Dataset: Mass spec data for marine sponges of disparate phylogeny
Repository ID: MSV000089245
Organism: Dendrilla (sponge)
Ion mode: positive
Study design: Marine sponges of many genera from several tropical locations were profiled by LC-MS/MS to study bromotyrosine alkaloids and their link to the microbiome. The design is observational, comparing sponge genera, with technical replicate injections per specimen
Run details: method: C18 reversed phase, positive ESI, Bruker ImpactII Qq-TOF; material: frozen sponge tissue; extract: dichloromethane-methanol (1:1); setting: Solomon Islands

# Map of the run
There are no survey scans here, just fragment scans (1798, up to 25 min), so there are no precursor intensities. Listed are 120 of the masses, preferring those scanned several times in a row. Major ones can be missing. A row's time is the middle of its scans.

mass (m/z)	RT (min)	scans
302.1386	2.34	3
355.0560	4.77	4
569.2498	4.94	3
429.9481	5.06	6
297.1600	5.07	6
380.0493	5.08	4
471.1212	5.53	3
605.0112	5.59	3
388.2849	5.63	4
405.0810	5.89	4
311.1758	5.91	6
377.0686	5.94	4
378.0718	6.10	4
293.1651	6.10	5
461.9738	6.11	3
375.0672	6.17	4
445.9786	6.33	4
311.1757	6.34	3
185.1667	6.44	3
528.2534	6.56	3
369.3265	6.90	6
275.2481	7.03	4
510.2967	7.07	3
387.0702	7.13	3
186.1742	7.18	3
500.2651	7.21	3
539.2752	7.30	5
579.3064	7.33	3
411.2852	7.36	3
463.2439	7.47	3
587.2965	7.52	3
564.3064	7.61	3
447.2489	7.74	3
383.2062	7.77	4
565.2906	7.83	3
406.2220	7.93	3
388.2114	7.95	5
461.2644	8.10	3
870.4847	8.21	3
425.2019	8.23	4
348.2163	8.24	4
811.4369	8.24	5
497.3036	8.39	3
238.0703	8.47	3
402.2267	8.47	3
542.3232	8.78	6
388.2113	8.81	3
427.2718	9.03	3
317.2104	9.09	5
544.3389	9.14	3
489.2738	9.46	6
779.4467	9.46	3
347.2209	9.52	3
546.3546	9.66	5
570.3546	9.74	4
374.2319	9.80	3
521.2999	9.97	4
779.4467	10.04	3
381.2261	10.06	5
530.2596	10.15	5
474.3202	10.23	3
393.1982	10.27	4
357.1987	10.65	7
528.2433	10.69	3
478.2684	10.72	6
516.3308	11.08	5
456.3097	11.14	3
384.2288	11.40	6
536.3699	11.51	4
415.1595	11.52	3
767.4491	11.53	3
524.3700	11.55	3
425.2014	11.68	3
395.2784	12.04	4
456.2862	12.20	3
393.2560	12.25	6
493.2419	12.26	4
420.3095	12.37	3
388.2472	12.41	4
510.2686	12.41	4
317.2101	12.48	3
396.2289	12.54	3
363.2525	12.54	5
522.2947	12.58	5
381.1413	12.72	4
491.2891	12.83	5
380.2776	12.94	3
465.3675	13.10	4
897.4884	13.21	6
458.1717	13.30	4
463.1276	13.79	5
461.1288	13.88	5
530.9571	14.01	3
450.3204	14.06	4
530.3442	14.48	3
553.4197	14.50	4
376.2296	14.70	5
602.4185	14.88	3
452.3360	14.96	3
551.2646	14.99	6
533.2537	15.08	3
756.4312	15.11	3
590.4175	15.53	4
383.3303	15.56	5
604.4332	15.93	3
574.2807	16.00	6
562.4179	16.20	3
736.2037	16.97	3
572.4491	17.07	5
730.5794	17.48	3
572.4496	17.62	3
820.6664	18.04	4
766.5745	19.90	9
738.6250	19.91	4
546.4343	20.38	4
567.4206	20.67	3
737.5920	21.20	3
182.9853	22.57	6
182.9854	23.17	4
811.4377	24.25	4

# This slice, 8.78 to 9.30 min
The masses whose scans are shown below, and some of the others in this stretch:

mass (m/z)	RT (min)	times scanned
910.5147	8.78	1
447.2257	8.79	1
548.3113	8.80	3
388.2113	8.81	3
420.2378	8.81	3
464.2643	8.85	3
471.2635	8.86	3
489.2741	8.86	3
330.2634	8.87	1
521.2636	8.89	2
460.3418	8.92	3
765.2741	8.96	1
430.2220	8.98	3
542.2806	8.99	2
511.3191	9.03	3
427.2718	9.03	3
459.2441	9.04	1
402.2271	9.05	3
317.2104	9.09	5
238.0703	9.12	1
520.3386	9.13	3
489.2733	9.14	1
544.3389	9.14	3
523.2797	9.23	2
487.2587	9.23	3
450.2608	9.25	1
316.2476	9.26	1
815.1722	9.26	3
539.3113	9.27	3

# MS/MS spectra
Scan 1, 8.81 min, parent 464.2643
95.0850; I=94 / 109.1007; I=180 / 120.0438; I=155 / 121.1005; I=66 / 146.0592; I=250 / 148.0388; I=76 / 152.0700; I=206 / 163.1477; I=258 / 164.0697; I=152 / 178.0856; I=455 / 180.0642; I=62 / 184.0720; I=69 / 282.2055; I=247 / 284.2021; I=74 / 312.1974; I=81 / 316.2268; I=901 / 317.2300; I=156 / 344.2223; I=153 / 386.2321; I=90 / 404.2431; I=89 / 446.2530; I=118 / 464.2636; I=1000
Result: Ion formula probably C25H38NO7+. Confidence 0.68.
Fragment ions:
  95.0850 C7H11+
  109.1007 C8H13+
  120.0438 C7H6NO+
  121.1005 C9H13+
  146.0592 C9H8NO+
  148.0388 C8H6NO2+
  152.0700 C8H10NO2+
  163.1477 C12H19+
  164.0697 C9H10NO2+
  178.0856 C10H12NO2+
  180.0642 C9H10NO3+
  282.2055 C16H28NO3+
  316.2268 C20H30NO2+
  344.2223 C21H30NO3+
  386.2321 C23H32NO4+
  404.2431 C23H34NO5+
  446.2530 C25H36NO6+
  464.2636 precursor

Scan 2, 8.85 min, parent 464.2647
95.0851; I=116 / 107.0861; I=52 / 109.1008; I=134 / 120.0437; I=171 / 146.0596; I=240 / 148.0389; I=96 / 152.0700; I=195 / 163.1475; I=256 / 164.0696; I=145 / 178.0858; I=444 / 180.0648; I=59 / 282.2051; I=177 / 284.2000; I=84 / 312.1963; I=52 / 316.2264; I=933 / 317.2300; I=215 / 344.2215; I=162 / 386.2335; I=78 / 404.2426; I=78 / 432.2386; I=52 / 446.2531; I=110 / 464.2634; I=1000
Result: Ion formula probably C25H38NO7+. Confidence 0.68.
Fragment ions:
  95.0851 C7H11+
  107.0861 C8H11+
  109.1008 C8H13+
  120.0437 C7H6NO+
  146.0596 C9H8NO+
  148.0389 C8H6NO2+
  152.0700 C8H10NO2+
  163.1475 C12H19+
  164.0696 C9H10NO2+
  178.0858 C10H12NO2+
  180.0648 C9H10NO3+
  282.2051 C16H28NO3+
  284.2000 C19H26NO+
  312.1963 C20H26NO2+
  316.2264 C20H30NO2+
  344.2215 C21H30NO3+
  404.2426 C23H34NO5+
  432.2386 C24H34NO6+
  446.2531 C25H36NO6+
  464.2634 precursor

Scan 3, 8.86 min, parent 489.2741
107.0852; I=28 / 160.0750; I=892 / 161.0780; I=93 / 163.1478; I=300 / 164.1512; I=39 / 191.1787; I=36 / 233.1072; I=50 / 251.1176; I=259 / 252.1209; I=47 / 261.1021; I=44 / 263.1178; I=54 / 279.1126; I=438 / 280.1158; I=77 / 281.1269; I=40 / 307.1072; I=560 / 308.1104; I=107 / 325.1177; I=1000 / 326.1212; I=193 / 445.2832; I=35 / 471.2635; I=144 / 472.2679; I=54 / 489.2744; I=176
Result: Ion formula probably C30H37N2O4+. Confidence 0.78.
Fragment ions:
  160.0750 C10H10NO+
  163.1478 C12H19+
  233.1072 C16H13N2+
  251.1176 C16H15N2O+
  261.1021 C17H13N2O+
  263.1178 C17H15N2O+
  279.1126 C17H15N2O2+
  307.1072 C18H15N2O3+
  325.1177 C18H17N2O4+
  471.2635 C30H35N2O3+
  489.2744 precursor

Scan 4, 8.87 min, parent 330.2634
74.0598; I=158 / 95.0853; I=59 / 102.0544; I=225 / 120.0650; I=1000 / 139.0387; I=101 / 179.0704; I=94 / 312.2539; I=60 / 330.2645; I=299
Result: Ion C18H36NO4+, likely [M+H]+ of C18H35NO4; structure open. Confidence 0.97. Class: Carboxylic acids and derivatives.
Possible structures for C18H35NO4 [M+H]+ (probability):
  Thr-C14:0, CCCCCCCCCCCCCC(=O)NC(C(=O)O)C(C)O, p=19%
  not listed, p=81%
Fragment ions:
  74.0598 C3H8NO+
  95.0853 C7H11+
  102.0544 C4H8NO2+
  120.0650 C4H10NO3+
  139.0387 C7H7O3+
  312.2539 C18H34NO3+
  330.2645 precursor

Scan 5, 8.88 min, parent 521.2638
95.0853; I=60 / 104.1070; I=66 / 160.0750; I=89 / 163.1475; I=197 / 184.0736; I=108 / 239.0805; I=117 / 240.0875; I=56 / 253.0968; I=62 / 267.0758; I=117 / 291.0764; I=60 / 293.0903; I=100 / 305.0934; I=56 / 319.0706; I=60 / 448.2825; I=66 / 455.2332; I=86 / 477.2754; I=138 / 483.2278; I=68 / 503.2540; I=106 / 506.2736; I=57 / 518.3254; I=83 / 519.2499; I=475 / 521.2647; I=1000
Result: Formula candidates: C30H37N2O6+ 0.85. The first would be C30H36N2O6 as [M+H]+. If C30H37N2O6+: fragment formulas: 503.2540 C30H35N2O5+, 477.2754 C29H37N2O4+, 455.2332 C29H31N2O3+, 319.0706 C18H11N2O4+, 293.0903 C17H13N2O3+, 291.0764 C17H11N2O3+, 267.0758 C15H11N2O3+, 253.0968 C15H13N2O2+, 239.0805 C14H11N2O2+, 163.1475 C12H19+, 160.0750 C10H10NO+, 104.1070 C5H14NO+, 95.0853 C7H11+. Precursor loses H2O to 503.2540.

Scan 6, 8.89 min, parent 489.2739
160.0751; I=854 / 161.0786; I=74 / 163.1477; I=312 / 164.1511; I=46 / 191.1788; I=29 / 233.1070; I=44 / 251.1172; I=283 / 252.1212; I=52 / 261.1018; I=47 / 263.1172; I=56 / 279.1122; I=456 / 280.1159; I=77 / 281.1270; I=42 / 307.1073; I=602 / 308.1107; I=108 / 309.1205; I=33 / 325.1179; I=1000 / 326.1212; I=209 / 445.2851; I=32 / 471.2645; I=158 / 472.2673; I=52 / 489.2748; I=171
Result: Ion formula probably C30H37N2O4+. Confidence 0.78.
Fragment ions:
  160.0751 C10H10NO+
  163.1477 C12H19+
  233.1070 C16H13N2+
  251.1172 C16H15N2O+
  261.1018 C17H13N2O+
  263.1172 C17H15N2O+
  279.1122 C17H15N2O2+
  281.1270 C17H17N2O2+
  307.1073 C18H15N2O3+
  325.1179 C18H17N2O4+
  471.2645 C30H35N2O3+
  489.2748 precursor

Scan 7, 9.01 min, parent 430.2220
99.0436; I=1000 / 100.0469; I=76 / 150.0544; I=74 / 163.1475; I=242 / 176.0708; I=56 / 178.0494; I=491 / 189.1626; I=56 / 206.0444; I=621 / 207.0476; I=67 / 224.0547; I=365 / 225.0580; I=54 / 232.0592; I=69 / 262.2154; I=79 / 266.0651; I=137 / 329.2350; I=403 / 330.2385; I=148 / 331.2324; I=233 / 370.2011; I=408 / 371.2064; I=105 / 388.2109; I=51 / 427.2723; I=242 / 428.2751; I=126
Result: Ion C24H32NO6+, likely [M+H]+ of C24H31NO6; structure open. Confidence 0.85.
Fragment ions:
  99.0436 C5H7O2+
  150.0544 C8H8NO2+
  163.1475 C12H19+
  176.0708 C10H10NO2+
  178.0494 C9H8NO3+
  189.1626 C14H21+
  206.0444 C10H8NO4+
  224.0547 C10H10NO5+
  232.0592 C12H10NO4+
  262.2154 C17H28NO+
  266.0651 C12H12NO6+
  329.2350 C21H31NO2+•
  370.2011 C22H28NO4+
  388.2109 C22H30NO5+

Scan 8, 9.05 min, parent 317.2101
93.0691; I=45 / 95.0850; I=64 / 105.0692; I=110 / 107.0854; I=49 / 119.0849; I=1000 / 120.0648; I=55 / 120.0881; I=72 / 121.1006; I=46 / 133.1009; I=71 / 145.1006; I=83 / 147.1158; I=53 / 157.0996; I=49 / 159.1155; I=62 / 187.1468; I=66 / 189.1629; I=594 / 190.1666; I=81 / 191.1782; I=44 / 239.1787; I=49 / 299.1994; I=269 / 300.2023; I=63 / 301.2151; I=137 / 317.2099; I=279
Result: Composition C20H29O3+; not identified further. Confidence 1.00.
Fragment ions:
  93.0691 C7H9+
  95.0850 C7H11+
  105.0692 C8H9+
  107.0854 C8H11+
  119.0849 C9H11+
  121.1006 C9H13+
  133.1009 C10H13+
  145.1006 C11H13+
  147.1158 C11H15+
  159.1155 C12H15+
  187.1468 C14H19+
  189.1629 C14H21+
  191.1782 C14H23+
  239.1787 C18H23+
  299.1994 C20H27O2+
  317.2099 precursor

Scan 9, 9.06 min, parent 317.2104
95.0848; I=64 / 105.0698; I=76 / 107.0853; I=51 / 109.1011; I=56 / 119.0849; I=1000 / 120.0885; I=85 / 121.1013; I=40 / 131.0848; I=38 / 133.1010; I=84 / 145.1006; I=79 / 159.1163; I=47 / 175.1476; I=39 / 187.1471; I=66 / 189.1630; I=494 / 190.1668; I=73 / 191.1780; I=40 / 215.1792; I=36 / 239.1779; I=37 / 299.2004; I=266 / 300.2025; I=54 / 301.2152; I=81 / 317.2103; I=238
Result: Composition C20H29O3+; not identified further. Confidence 0.99.
Fragment ions:
  95.0848 C7H11+
  105.0698 C8H9+
  107.0853 C8H11+
  109.1011 C8H13+
  119.0849 C9H11+
  121.1013 C9H13+
  133.1010 C10H13+
  145.1006 C11H13+
  159.1163 C12H15+
  187.1471 C14H19+
  189.1630 C14H21+
  299.2004 C20H27O2+
  317.2103 precursor

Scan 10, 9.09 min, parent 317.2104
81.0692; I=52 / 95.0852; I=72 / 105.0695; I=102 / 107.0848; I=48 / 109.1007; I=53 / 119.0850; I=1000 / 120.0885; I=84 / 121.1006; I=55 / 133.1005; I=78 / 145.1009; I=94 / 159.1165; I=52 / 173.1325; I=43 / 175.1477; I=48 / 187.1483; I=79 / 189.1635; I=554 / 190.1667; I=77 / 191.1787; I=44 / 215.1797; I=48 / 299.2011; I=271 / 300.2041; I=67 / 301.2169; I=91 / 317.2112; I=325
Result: Composition C20H29O3+; not identified further. Confidence 1.00.
Fragment ions:
  81.0692 C6H9+
  95.0852 C7H11+
  105.0695 C8H9+
  107.0848 C8H11+
  109.1007 C8H13+
  119.0850 C9H11+
  121.1006 C9H13+
  133.1005 C10H13+
  145.1009 C11H13+
  159.1165 C12H15+
  173.1325 C13H17+
  175.1477 C13H19+
  187.1483 C14H19+
  189.1635 C14H21+
  191.1787 C14H23+
  215.1797 C16H23+
  299.2011 C20H27O2+
  317.2112 precursor

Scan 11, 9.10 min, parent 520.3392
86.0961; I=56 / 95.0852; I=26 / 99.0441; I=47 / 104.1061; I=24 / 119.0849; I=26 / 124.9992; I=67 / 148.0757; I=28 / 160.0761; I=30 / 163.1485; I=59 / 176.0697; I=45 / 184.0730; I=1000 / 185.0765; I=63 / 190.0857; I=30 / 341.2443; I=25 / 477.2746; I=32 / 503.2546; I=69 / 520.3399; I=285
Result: lysophosphatidylcholine; LPC 18:2; C26H50NO7P; [M+H]+. Double-bond position and branching are not determined.
Fragment ions:
  86.0961 C5H12N+
  99.0441 C5H7O2+
  124.9992 C2H6O4P+
  163.1485 C12H19+
  176.0697 C10H10NO2+
  184.0730 C5H15NO4P+
  520.3399 precursor

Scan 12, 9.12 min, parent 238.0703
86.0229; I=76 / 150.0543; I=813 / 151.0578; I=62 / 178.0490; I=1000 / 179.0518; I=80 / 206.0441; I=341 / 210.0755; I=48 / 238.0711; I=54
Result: Composition C11H12NO5+; not identified further. Confidence 0.95.
Fragment ions:
  86.0229 C3H4NO2+
  150.0543 C8H8NO2+
  178.0490 C9H8NO3+
  206.0441 C10H8NO4+
  210.0755 C10H12NO4+
  238.0711 precursor

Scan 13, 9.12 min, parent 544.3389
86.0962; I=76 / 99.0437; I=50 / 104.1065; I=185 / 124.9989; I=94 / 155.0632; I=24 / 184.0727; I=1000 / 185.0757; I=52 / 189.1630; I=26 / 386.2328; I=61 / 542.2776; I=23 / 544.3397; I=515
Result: Lipid: LPC 20:4 (C28H50NO7P, [M+H]+).
Fragment ions:
  86.0962 C5H12N+
  99.0437 C5H7O2+
  104.1065 C5H14NO+
  124.9989 C2H6O4P+
  184.0727 C5H15NO4P+
  544.3397 precursor

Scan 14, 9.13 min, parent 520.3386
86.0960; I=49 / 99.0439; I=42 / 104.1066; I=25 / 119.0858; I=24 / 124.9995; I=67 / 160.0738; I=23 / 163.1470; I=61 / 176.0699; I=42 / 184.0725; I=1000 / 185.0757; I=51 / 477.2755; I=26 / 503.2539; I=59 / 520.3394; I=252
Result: Lipid: LPC 18:2 (C26H50NO7P, [M+H]+). The chain is known only by its carbons and double bonds.
Fragment ions:
  86.0960 C5H12N+
  99.0439 C5H7O2+
  124.9995 C2H6O4P+
  163.1470 C12H19+
  176.0699 C10H10NO2+
  184.0725 C5H15NO4P+
  520.3394 precursor

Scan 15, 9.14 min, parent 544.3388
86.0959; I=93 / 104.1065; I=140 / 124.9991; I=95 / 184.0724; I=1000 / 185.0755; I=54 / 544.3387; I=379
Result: lysophosphatidylcholine; LPC 20:4; C28H50NO7P; [M+H]+.
Fragment ions:
  86.0959 C5H12N+
  104.1065 C5H14NO+
  124.9991 C2H6O4P+
  184.0724 C5H15NO4P+
  544.3387 precursor

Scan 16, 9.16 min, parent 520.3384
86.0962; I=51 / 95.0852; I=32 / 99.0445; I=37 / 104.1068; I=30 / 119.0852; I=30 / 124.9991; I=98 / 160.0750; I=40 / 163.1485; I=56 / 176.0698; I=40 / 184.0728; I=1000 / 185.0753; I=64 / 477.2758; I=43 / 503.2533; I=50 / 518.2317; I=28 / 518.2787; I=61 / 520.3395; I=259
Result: LPC 18:2, C26H50NO7P, [M+H]+; lysophosphatidylcholine by its class-specific fragments.
Fragment ions:
  86.0962 C5H12N+
  124.9991 C2H6O4P+
  163.1485 C12H19+
  184.0728 C5H15NO4P+
  520.3395 precursor

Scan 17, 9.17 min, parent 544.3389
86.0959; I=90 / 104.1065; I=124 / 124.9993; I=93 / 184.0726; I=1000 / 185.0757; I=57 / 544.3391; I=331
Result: Fragments are those of a lysophosphatidylcholine. Mass fits LPC 20:4, C28H50NO7P, as [M+H]+. The chain is known only by its carbons and double bonds.
Fragment ions:
  86.0959 C5H12N+
  104.1065 C5H14NO+
  124.9993 C2H6O4P+
  184.0726 C5H15NO4P+
  544.3391 precursor

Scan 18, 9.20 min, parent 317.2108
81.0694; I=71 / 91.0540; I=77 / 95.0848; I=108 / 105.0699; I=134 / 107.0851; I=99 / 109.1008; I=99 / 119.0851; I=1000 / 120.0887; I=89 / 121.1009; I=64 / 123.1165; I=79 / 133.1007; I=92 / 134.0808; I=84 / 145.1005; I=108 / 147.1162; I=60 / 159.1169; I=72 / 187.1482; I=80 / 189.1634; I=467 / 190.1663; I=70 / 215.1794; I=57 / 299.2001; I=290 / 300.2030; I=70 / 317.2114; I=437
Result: Composition C20H29O3+; not identified further. Confidence 1.00.
Fragment ions:
  81.0694 C6H9+
  91.0540 C7H7+
  95.0848 C7H11+
  105.0699 C8H9+
  107.0851 C8H11+
  109.1008 C8H13+
  119.0851 C9H11+
  121.1009 C9H13+
  123.1165 C9H15+
  133.1007 C10H13+
  145.1005 C11H13+
  147.1162 C11H15+
  159.1169 C12H15+
  187.1482 C14H19+
  189.1634 C14H21+
  215.1794 C16H23+
  299.2001 C20H27O2+
  317.2114 precursor

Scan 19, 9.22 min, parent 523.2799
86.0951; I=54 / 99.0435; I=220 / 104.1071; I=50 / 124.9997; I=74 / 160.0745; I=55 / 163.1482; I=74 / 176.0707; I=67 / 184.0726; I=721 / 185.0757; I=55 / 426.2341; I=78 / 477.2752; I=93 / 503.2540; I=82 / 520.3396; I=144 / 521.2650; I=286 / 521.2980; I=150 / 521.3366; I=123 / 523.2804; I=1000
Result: Precursor loses CH2O2 to 477.2752. By mass alone: 163.1482 C12H19+, 104.1071 C5H14NO+.

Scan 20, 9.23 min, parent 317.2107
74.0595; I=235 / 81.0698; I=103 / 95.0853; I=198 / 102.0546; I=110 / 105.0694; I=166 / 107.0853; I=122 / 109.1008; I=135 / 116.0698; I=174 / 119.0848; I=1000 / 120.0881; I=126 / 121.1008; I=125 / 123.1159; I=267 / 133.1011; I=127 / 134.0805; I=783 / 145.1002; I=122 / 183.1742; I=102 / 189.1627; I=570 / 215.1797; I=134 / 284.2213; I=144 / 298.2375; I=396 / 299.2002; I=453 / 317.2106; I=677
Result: Composition C20H29O3+; not identified further. Confidence 1.00.
Possible structures for C20H28O3 [M+H]+ (probability):
  hydroxyretinoate, CC(C=CC1=C(C)C(O)CCC1(C)C)=CC=CC(C)=CC(=O)O, p=21%
  CC(C=CC1=C(C)CC(O)CC1(C)C)=CC=CC(C)=CC(=O)O, p=5%
  C=C1CCC2C(C)(C)C(O)CCC2(C)C1C=CC1=CC(=O)OC1, p=3%
  not listed, p=71%
Fragment ions:
  81.0698 C6H9+
  95.0853 C7H11+
  105.0694 C8H9+
  107.0853 C8H11+
  109.1008 C8H13+
  119.0848 C9H11+
  121.1008 C9H13+
  123.1159 C9H15+
  133.1011 C10H13+
  145.1002 C11H13+
  183.1742 C12H23O+
  189.1627 C14H21+
  215.1797 C16H23+
  299.2002 C20H27O2+
  317.2106 precursor

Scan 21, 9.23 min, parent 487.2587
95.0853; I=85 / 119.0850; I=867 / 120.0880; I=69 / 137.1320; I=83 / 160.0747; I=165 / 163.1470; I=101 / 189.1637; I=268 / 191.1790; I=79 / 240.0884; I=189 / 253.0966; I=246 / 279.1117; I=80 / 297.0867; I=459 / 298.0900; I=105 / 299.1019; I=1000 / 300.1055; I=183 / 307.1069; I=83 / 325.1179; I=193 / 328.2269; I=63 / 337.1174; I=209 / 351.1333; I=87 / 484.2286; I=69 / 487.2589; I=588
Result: Formula candidates: C30H35N2O4+ 0.48. By mass alone: 163.1470 C12H19+, 137.1320 C10H17+, 119.0850 C9H11+, 95.0853 C7H11+.

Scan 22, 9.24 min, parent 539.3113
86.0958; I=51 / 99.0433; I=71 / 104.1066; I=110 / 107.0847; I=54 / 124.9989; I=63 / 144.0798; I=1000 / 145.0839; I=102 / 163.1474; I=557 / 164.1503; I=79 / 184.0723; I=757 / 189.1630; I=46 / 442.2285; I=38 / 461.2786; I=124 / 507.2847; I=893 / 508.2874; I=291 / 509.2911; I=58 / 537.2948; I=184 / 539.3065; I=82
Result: Precursor loses CH4O to 507.2847. By mass alone: 163.1474 C12H19+, 144.0798 C10H10N+, 107.0847 C8H11+, 104.1066 C5H14NO+, 86.0958 C5H12N+.

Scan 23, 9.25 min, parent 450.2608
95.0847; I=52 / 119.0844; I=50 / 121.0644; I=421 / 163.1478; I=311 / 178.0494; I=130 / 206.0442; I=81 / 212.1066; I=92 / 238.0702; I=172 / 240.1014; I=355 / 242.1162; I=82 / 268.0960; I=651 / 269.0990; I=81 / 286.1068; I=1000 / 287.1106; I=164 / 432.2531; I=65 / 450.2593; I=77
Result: Formula candidates: C28H36NO4+ 0.49. By mass alone: 163.1478 C12H19+, 121.0644 C8H9O+, 119.0844 C9H11+, 95.0847 C7H11+.

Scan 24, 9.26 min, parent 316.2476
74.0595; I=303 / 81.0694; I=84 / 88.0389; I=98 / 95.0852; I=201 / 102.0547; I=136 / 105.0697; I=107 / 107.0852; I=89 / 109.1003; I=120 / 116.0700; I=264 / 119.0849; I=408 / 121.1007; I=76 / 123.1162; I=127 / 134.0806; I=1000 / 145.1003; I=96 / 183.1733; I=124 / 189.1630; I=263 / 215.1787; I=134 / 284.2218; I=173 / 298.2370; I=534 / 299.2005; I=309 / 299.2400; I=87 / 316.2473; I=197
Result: Composition C17H34NO4+; not identified further. Confidence 1.00. Class: Carboxylic acids and derivatives.
Fragment ions:
  74.0595 C3H8NO+
  81.0694 C6H9+
  88.0389 C3H6NO2+
  95.0852 C7H11+
  102.0547 C4H8NO2+
  105.0697 C8H9+
  107.0852 C8H11+
  109.1003 C8H13+
  116.0700 C5H10NO2+
  119.0849 C9H11+
  121.1007 C9H13+
  123.1162 C9H15+
  134.0806 C5H12NO3+
  145.1003 C11H13+
  183.1733 C12H23O+
  189.1630 C14H21+
  215.1787 C16H23+
  284.2218 C16H30NO3+
  298.2370 C17H32NO3+
  316.2473 precursor

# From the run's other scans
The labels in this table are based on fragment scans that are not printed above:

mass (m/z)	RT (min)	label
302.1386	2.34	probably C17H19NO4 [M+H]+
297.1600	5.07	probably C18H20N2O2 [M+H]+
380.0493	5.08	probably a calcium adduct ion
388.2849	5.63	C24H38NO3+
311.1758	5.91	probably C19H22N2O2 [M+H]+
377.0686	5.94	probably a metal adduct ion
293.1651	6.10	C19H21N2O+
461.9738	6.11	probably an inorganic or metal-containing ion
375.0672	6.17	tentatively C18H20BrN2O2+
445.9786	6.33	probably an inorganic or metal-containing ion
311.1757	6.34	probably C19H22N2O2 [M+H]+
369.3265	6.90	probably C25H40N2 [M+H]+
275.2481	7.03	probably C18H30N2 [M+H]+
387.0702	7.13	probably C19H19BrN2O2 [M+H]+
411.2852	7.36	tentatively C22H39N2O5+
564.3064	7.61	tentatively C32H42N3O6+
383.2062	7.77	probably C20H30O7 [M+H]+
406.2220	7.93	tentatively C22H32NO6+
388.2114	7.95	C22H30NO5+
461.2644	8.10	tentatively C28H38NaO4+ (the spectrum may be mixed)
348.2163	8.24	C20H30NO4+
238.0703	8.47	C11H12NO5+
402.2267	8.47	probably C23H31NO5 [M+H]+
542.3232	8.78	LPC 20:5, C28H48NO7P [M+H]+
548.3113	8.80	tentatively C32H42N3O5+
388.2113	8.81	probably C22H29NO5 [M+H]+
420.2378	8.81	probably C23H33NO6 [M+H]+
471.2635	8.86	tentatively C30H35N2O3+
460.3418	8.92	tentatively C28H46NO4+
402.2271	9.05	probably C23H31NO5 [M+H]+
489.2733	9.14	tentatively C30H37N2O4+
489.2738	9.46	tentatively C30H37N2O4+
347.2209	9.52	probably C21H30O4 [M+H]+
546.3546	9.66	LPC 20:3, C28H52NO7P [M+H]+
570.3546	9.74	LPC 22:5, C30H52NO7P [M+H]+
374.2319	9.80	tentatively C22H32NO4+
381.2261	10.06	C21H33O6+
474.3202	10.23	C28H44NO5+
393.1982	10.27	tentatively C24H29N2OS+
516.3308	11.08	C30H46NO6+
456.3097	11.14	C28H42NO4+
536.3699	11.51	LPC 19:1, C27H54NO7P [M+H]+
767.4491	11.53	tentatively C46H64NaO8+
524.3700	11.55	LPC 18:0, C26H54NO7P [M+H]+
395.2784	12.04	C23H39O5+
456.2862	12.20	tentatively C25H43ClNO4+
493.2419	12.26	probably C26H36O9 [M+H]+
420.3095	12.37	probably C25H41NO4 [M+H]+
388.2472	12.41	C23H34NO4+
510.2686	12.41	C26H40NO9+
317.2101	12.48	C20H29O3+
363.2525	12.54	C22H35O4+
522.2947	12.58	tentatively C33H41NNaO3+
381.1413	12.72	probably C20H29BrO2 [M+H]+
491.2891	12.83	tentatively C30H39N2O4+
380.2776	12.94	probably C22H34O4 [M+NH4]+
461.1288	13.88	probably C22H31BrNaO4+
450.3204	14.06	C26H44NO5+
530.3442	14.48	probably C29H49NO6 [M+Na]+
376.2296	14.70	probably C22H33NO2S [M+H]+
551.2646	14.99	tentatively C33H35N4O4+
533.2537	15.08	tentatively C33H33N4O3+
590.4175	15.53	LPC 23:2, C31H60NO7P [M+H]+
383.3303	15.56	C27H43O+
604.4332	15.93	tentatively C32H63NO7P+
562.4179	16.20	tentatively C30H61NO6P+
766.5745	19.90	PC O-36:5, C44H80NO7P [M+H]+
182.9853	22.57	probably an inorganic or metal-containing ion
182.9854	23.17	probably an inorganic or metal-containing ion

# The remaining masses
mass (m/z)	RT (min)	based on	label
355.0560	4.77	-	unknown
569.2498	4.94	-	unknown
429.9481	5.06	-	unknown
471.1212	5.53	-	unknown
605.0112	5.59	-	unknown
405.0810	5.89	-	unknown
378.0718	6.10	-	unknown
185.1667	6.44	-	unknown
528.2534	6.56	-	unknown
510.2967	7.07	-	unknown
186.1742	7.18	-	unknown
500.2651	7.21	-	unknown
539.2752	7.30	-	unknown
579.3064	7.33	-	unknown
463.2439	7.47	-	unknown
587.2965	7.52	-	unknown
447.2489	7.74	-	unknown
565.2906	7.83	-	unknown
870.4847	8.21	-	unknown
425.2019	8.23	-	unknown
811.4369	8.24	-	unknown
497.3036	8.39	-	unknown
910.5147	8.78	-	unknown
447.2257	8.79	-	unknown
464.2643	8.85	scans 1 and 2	tentatively C25H38NO7+
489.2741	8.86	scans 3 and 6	tentatively C30H37N2O4+
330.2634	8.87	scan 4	probably C18H35NO4 [M+H]+
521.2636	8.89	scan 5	unknown
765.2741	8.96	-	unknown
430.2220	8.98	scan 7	probably C24H31NO6 [M+H]+
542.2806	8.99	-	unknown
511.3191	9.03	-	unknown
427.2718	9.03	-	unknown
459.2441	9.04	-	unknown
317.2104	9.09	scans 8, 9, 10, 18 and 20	C20H29O3+
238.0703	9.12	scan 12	C11H12NO5+
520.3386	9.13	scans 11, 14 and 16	LPC 18:2, C26H50NO7P [M+H]+
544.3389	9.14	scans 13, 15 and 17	LPC 20:4, C28H50NO7P [M+H]+
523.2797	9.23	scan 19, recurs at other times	unknown (perhaps background, or a peak's tail)
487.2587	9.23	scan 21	unknown
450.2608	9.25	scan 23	unknown
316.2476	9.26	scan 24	C17H34NO4+
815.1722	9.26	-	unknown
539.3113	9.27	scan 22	unknown
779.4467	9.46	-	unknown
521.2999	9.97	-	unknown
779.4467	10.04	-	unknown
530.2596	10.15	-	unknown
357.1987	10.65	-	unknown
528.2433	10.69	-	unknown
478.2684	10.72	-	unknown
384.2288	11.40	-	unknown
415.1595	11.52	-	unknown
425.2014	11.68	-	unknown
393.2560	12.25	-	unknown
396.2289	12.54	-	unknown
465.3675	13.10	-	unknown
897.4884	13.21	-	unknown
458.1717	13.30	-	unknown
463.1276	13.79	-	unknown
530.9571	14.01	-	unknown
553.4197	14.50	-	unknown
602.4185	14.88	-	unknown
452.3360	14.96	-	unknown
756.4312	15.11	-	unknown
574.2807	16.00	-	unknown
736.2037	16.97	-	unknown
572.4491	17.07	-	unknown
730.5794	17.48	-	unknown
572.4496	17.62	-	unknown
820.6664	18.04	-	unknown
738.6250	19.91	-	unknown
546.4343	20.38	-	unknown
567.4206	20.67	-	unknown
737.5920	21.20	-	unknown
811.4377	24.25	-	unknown